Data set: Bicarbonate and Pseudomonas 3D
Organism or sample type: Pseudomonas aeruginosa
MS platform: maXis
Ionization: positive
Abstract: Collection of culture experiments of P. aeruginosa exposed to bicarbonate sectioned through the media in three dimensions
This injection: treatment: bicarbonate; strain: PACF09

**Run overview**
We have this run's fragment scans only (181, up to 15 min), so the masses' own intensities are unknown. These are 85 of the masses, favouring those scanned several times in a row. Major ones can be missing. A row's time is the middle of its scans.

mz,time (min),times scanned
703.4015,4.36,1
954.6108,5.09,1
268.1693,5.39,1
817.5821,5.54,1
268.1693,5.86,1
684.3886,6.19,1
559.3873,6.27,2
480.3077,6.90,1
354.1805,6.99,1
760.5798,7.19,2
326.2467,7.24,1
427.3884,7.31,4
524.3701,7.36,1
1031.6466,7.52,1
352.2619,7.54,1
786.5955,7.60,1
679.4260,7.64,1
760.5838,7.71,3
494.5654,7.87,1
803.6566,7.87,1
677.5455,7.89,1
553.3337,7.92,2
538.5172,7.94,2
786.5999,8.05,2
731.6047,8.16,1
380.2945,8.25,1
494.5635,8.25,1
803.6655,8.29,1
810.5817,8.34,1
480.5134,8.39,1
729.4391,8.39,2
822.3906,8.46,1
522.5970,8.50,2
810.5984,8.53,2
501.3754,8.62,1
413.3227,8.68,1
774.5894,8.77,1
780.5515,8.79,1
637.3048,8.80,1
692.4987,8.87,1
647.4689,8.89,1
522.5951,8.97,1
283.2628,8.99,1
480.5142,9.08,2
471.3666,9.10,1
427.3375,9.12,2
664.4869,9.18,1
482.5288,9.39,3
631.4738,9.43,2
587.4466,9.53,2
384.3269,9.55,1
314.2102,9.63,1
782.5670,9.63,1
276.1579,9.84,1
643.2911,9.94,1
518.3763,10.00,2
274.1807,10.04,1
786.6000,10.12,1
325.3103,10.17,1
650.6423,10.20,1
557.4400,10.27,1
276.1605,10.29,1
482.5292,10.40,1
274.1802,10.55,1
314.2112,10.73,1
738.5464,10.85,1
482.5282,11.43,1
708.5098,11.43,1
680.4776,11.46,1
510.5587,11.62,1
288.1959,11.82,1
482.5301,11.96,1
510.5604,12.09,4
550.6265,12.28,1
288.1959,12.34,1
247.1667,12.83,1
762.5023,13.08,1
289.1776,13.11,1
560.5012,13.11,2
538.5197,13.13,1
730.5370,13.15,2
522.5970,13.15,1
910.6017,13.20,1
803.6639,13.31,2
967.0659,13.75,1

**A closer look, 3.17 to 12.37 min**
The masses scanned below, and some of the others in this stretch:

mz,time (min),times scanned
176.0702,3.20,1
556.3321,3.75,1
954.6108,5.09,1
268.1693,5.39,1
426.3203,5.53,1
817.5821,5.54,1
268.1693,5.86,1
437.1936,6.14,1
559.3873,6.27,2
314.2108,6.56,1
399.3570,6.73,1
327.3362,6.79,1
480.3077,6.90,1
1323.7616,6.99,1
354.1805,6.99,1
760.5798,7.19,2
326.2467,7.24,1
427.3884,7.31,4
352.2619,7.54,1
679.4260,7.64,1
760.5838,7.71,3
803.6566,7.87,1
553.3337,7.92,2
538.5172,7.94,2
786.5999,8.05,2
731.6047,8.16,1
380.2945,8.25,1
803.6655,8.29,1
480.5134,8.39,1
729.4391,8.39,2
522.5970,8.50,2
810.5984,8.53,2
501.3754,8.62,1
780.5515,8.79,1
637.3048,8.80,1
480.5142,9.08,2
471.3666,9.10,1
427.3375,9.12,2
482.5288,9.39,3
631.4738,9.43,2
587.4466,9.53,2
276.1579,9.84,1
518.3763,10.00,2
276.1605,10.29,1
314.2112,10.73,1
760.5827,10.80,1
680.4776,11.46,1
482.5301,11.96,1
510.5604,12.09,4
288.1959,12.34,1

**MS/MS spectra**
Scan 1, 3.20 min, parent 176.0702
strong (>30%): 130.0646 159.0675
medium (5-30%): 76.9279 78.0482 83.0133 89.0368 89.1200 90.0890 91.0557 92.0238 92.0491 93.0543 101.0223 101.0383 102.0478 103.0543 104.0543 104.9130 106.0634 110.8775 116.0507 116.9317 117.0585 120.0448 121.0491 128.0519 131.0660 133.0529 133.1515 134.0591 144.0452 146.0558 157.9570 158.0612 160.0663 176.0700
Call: Ion C10H10NO2+, likely [M+H]+ of C10H9NO2; structure open.
Peaks: 176.0700: precursor; 159.0675: C10H9NO+•; 144.0452: C9H6NO+; 134.0591: C8H8NO+; 130.0646: C9H8N+; 120.0448: C7H6NO+; 103.0543: C8H7+; 101.0383: C8H5+; 92.0491: C6H6N+; 83.0133: C4H3O2+

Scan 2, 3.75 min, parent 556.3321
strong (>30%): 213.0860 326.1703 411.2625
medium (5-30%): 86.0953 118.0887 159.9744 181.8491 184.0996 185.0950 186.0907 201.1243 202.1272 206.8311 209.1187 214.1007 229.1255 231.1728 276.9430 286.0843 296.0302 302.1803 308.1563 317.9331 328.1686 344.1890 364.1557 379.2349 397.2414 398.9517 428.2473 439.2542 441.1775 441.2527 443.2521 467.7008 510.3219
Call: Ion formula probably C26H46N5O8+. A better scan would help confirm this.
Peaks: 439.2542: C21H35N4O6+; 428.2473: C19H34N5O6+; 364.1557: C13H24N4O8+•; 328.1686: C11H26N3O8+; 326.1703: C15H24N3O5+; 308.1563: C10H22N5O6+; 302.1803: C12H24N5O4+; 213.0860: C9H13N2O4+; 209.1187: C15H15N+•; 201.1243: C9H17N2O3+; 186.0907: C12H12NO+; 185.0950: C13H13O+; 184.0996: C12H12N2+•; 159.9744: C3N2O6+•; 86.0953: C5H12N+

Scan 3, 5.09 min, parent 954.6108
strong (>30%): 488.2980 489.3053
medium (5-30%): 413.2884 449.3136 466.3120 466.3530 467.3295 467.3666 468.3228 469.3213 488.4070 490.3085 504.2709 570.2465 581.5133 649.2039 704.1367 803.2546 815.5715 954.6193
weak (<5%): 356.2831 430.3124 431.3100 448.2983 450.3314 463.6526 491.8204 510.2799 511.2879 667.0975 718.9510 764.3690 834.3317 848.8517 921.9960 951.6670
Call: The ion is C52H86N2NaO12+. What was isolated is the M+1 isotope of that ion.

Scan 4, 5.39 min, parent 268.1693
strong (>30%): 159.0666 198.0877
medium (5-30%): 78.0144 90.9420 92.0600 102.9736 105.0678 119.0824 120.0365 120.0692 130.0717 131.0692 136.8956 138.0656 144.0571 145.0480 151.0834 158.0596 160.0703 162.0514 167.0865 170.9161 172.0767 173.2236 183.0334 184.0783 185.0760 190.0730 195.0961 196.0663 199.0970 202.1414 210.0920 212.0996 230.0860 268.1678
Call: Ion formula probably C18H22NO+. Much of the strong signal is not assigned to this ion.

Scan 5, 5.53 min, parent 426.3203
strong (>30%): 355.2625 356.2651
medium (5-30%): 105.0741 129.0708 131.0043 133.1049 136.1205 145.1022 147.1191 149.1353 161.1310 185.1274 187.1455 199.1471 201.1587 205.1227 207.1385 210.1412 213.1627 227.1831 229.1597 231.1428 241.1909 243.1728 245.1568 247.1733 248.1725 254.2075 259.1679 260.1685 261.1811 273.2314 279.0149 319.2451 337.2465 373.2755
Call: [M+NH4]+ of C24H40O5; a weak lead is cholic acid, CC(CCC(=O)O)C1CCC2C3C(O)CC4CC(O)CCC4(C)C3CC(O)C12C or something close to it. Class: Steroids and steroid derivatives.
Peaks: 373.2755: C24H37O3+; 355.2625: C24H35O2+; 319.2451: C17H35O5+; 229.1597: C16H21O+; 213.1627: C16H21+; 210.1412: C16H18+•; 207.1385: C13H19O2+; 205.1227: C13H17O2+; 199.1471: C15H19+; 161.1310: C12H17+; 145.1022: C11H13+; 129.0708: C10H9+

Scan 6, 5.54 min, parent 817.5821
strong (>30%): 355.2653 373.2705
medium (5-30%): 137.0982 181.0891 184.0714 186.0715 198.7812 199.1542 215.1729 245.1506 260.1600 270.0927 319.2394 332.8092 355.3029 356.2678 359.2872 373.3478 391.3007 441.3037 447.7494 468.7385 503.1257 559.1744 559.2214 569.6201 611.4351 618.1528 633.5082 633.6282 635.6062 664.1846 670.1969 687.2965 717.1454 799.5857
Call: Comes out with scan 5, and together they fit one molecule, C24H40O5, as [M+NH4]+ there and [2M+H]+ here. That would make the ion C48H81O10+.
Peaks: 633.5082: C39H69O6+; 441.3037: C21H45O9+; 391.3007: C28H39O+; 373.3478: C26H45O+; 373.2705: C24H37O3+; 355.2653: C24H35O2+; 319.2394: C24H31+

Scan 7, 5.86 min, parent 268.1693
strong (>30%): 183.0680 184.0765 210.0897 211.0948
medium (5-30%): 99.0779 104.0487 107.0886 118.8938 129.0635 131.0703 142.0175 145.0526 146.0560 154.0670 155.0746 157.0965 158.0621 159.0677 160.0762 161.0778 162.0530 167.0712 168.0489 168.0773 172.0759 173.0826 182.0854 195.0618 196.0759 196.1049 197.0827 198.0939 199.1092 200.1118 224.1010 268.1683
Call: Ranked ion formulas (unconfirmed): C18H22NO+, score 0.93. The first would be C18H21NO as [M+H]+. Assuming C18H22NO+: assigned ions: 210.0897 C14H12NO+, 196.0759 C13H10NO+, 184.0765 C12H10NO+, 172.0759 C11H10NO+, 160.0762 C10H10NO+, 104.0487 C7H6N+.

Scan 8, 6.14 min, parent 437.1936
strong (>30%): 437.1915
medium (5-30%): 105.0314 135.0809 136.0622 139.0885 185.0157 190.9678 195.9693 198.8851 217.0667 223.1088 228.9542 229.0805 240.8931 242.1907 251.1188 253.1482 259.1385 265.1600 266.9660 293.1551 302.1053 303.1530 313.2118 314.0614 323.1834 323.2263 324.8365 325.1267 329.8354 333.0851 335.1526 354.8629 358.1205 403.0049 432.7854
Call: Ion formula probably C24H30NaO6+. A better scan would help confirm this. Much of the strong signal is not assigned to this ion.

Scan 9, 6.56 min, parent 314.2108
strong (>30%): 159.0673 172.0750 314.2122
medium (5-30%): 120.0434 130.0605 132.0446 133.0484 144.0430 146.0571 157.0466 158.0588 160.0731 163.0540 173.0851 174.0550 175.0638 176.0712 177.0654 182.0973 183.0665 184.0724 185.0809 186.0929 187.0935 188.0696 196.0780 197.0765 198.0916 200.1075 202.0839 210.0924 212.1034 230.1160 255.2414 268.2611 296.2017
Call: Ion C20H28NO2+, likely [M+H]+ of C20H27NO2; structure open. Class: Quinolines and derivatives.
Chance of each structure for C20H27NO2 [M+H]+: 1-hydroxy-2-[(Z)-undec-4-enyl]quinolin-4-one, CCCCCCC=CCCCc1cc(=O)c2ccccc2n1O (0.07); 2-((Z)-undec-4'-enyl)-4-hydroxyquinoline N-oxide, CCCCCCC=CCCCc1cc(O)c2ccccc2[n+]1[O-] (0.04); CCCCCCCC1OC1CCc1cc(=O)c2ccccc2[nH]1 (in silico) (0.03); other (0.86)
Peaks: 314.2122: precursor; 296.2017: C20H26NO+; 230.1160: C14H16NO2+; 200.1075: C13H14NO+; 198.0916: C13H12NO+; 188.0696: C11H10NO2+; 182.0973: C13H12N+; 176.0712: C10H10NO2+; 174.0550: C10H8NO2+; 172.0750: C11H10NO+; 163.0540: C13H7+; 159.0673: C10H9NO+•; 158.0588: C10H8NO+; 144.0430: C9H6NO+; 132.0446: C8H6NO+; 120.0434: C7H6NO+

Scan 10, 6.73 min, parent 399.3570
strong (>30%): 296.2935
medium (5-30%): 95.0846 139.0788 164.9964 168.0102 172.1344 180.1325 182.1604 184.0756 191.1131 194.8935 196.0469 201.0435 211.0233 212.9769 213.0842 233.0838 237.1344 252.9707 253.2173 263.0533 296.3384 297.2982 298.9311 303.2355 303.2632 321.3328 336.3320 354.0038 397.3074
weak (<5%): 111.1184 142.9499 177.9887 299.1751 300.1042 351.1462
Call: Ion C23H47N2O3+, likely [M+H]+ of C23H46N2O3; structure open. Class: Carboxylic acids and derivatives.
Chance of each structure for C23H46N2O3 [M+H]+: pendecamaine, CCCCCCCCCCCCCCCC(=O)NCCC[N+](C)(C)CC(=O)[O-] (0.50); other (0.50)
Peaks: 303.2632: C16H35N2O3+; 296.2935: C19H38NO+; 253.2173: C16H29O2+; 95.0846: C7H11+

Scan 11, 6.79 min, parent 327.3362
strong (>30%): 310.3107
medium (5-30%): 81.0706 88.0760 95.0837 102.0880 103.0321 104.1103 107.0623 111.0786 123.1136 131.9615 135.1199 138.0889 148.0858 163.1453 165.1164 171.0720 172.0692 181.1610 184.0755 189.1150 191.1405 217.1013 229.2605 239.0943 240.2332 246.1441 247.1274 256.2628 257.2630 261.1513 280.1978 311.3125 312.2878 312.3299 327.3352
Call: Ion C20H43N2O+, likely [M+H]+ of C20H42N2O; structure open.
Chance of each structure for C20H42N2O [M+H]+: N-(2-aminoethyl)octadecanamide, CCCCCCCCCCCCCCCCCC(=O)NCCN (0.13); palmitoylputrescine, CCCCCCCCCCCCCCCC(=O)NCCCCN (0.09); 4-amino-N-hexadecylbutanamide, CCCCCCCCCCCCCCCCNC(=O)CCCN (0.04); CCCCCCCCCCCCCCCCC(=O)NCCCN (in silico) (0.03); other (0.71)
Peaks: 327.3352: precursor; 310.3107: C20H40NO+; 256.2628: C16H34NO+; 240.2332: C15H30NO+; 88.0760: C4H10NO+; 81.0706: C6H9+

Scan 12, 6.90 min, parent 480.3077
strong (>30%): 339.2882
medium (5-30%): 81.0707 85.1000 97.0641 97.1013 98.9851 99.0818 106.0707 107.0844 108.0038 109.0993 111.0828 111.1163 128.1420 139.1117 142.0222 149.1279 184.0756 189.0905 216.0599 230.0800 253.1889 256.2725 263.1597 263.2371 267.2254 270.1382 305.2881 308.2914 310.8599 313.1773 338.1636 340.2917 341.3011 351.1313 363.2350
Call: The ion is C23H47NO7P+.

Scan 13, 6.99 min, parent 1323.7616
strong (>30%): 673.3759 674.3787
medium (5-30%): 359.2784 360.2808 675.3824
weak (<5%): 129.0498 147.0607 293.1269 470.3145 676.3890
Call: Ion formula probably C64H116NaO26+. This ion alone may not settle the call. Much of the strong signal is not assigned to this ion.

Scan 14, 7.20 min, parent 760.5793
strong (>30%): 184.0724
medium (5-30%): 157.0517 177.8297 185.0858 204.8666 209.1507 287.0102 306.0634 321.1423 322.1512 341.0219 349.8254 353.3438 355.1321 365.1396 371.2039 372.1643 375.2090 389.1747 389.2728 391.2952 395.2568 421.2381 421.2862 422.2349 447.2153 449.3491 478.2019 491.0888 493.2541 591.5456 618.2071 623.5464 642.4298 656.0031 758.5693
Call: A weak lead: PC 34:1, C42H82NO8P, [M+H]+. A better scan would help confirm this.
Peaks: 591.5456: C35H76O4P+; 391.2952: C21H44O4P+; 184.0724: C5H15NO4P+

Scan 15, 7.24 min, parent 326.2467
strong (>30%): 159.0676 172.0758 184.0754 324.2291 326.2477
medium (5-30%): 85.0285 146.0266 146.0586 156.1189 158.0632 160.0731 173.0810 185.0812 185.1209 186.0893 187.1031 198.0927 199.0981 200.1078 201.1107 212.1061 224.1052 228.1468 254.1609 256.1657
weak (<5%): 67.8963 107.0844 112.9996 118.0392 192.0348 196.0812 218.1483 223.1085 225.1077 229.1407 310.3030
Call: Ranked ion formulas (unconfirmed): C22H32NO+, score 0.61. The first would be C22H31NO as [M+H]+. Assuming C22H32NO+: fragments: 212.1061 C14H14NO+, 200.1078 C13H14NO+, 184.0754 C12H10NO+, 172.0758 C11H10NO+, 146.0586 C9H8NO+, 107.0844 C8H11+.

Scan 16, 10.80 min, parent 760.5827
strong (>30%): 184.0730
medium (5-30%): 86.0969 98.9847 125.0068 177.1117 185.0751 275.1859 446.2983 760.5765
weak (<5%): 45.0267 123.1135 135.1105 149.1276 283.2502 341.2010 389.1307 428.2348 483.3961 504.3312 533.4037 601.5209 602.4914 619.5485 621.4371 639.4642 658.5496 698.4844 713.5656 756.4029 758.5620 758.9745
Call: [M+H]+ of PC 34:1, C42H82NO8P (rule-based lipid annotation). Sum composition; the individual chains are not resolved.
Peaks: 760.5765: precursor; 601.5209: C39H69O4+; 275.1859: C14H27O5+; 184.0730: C5H15NO4P+; 98.9847: H4O4P+; 86.0969: C5H12N+

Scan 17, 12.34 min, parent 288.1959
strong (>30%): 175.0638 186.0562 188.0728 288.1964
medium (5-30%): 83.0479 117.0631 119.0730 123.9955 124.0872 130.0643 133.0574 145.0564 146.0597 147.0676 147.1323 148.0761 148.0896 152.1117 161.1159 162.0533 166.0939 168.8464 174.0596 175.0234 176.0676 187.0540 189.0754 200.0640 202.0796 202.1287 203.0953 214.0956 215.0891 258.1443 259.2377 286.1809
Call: The ion is C18H26NO2+. Class: Quinolines and derivatives.
Peaks: 288.1964: precursor; 175.0638: C10H9NO2+•; 148.0761: C9H10NO+; 147.0676: C9H9NO+•; 146.0597: C9H8NO+; 130.0643: C9H8N+; 119.0730: C8H9N+•; 83.0479: C5H7O+

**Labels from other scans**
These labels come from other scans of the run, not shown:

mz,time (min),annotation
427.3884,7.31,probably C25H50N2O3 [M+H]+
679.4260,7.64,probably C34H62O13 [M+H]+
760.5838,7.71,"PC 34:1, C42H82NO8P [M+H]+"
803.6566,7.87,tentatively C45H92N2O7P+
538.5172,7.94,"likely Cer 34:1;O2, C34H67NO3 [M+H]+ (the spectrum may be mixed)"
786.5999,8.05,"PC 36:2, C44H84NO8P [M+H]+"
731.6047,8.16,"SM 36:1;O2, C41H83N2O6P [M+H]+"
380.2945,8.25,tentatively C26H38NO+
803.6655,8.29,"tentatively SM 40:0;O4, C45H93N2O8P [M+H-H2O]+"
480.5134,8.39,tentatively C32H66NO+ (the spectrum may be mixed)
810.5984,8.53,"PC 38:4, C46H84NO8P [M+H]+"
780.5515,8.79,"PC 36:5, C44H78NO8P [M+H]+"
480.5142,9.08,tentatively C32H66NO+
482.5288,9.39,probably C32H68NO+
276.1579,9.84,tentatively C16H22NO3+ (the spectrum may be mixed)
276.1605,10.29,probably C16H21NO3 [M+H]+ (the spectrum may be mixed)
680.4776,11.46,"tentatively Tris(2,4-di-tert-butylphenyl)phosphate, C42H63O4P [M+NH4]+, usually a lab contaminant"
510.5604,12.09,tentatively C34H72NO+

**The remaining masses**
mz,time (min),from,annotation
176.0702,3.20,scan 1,probably C10H9NO2 [M+H]+
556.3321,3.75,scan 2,tentatively C26H46N5O8+
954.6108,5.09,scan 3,perhaps an isotope peak of C52H86N2NaO12+
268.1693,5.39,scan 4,tentatively C18H22NO+ (the spectrum may be mixed)
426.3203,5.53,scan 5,"tentatively cholic acid or an isomer, C24H40O5 [M+NH4]+"
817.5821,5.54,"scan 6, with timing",probably [2M+H]+ of the molecule that gives 426.3203 (tentatively cholic acid or an isomer)
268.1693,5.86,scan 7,unassigned
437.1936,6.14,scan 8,tentatively C24H30NaO6+ (the spectrum may be mixed)
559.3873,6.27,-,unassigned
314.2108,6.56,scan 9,probably C20H27NO2 [M+H]+
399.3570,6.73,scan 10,probably C23H46N2O3 [M+H]+
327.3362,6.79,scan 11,probably C20H42N2O [M+H]+
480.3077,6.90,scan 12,probably C23H47NO7P+
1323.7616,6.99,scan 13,tentatively C64H116NaO26+ (the spectrum may be mixed)
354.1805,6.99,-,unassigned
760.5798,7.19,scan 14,"tentatively PC 34:1, C42H82NO8P [M+H]+"
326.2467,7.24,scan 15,unassigned
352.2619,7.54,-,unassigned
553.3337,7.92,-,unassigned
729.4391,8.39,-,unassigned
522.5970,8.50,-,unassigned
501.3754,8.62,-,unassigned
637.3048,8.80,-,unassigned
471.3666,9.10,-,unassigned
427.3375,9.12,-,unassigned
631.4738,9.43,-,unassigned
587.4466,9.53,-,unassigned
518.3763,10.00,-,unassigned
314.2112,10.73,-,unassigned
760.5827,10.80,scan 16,"PC 34:1, C42H82NO8P [M+H]+"
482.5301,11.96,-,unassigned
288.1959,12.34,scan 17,C18H26NO2+

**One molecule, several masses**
- At 5.53 min, 2 masses probably come from one molecule, tentatively cholic acid or an isomer (C24H40O5): 426.3203 [M+NH4]+ and 817.5821 [2M+H]+.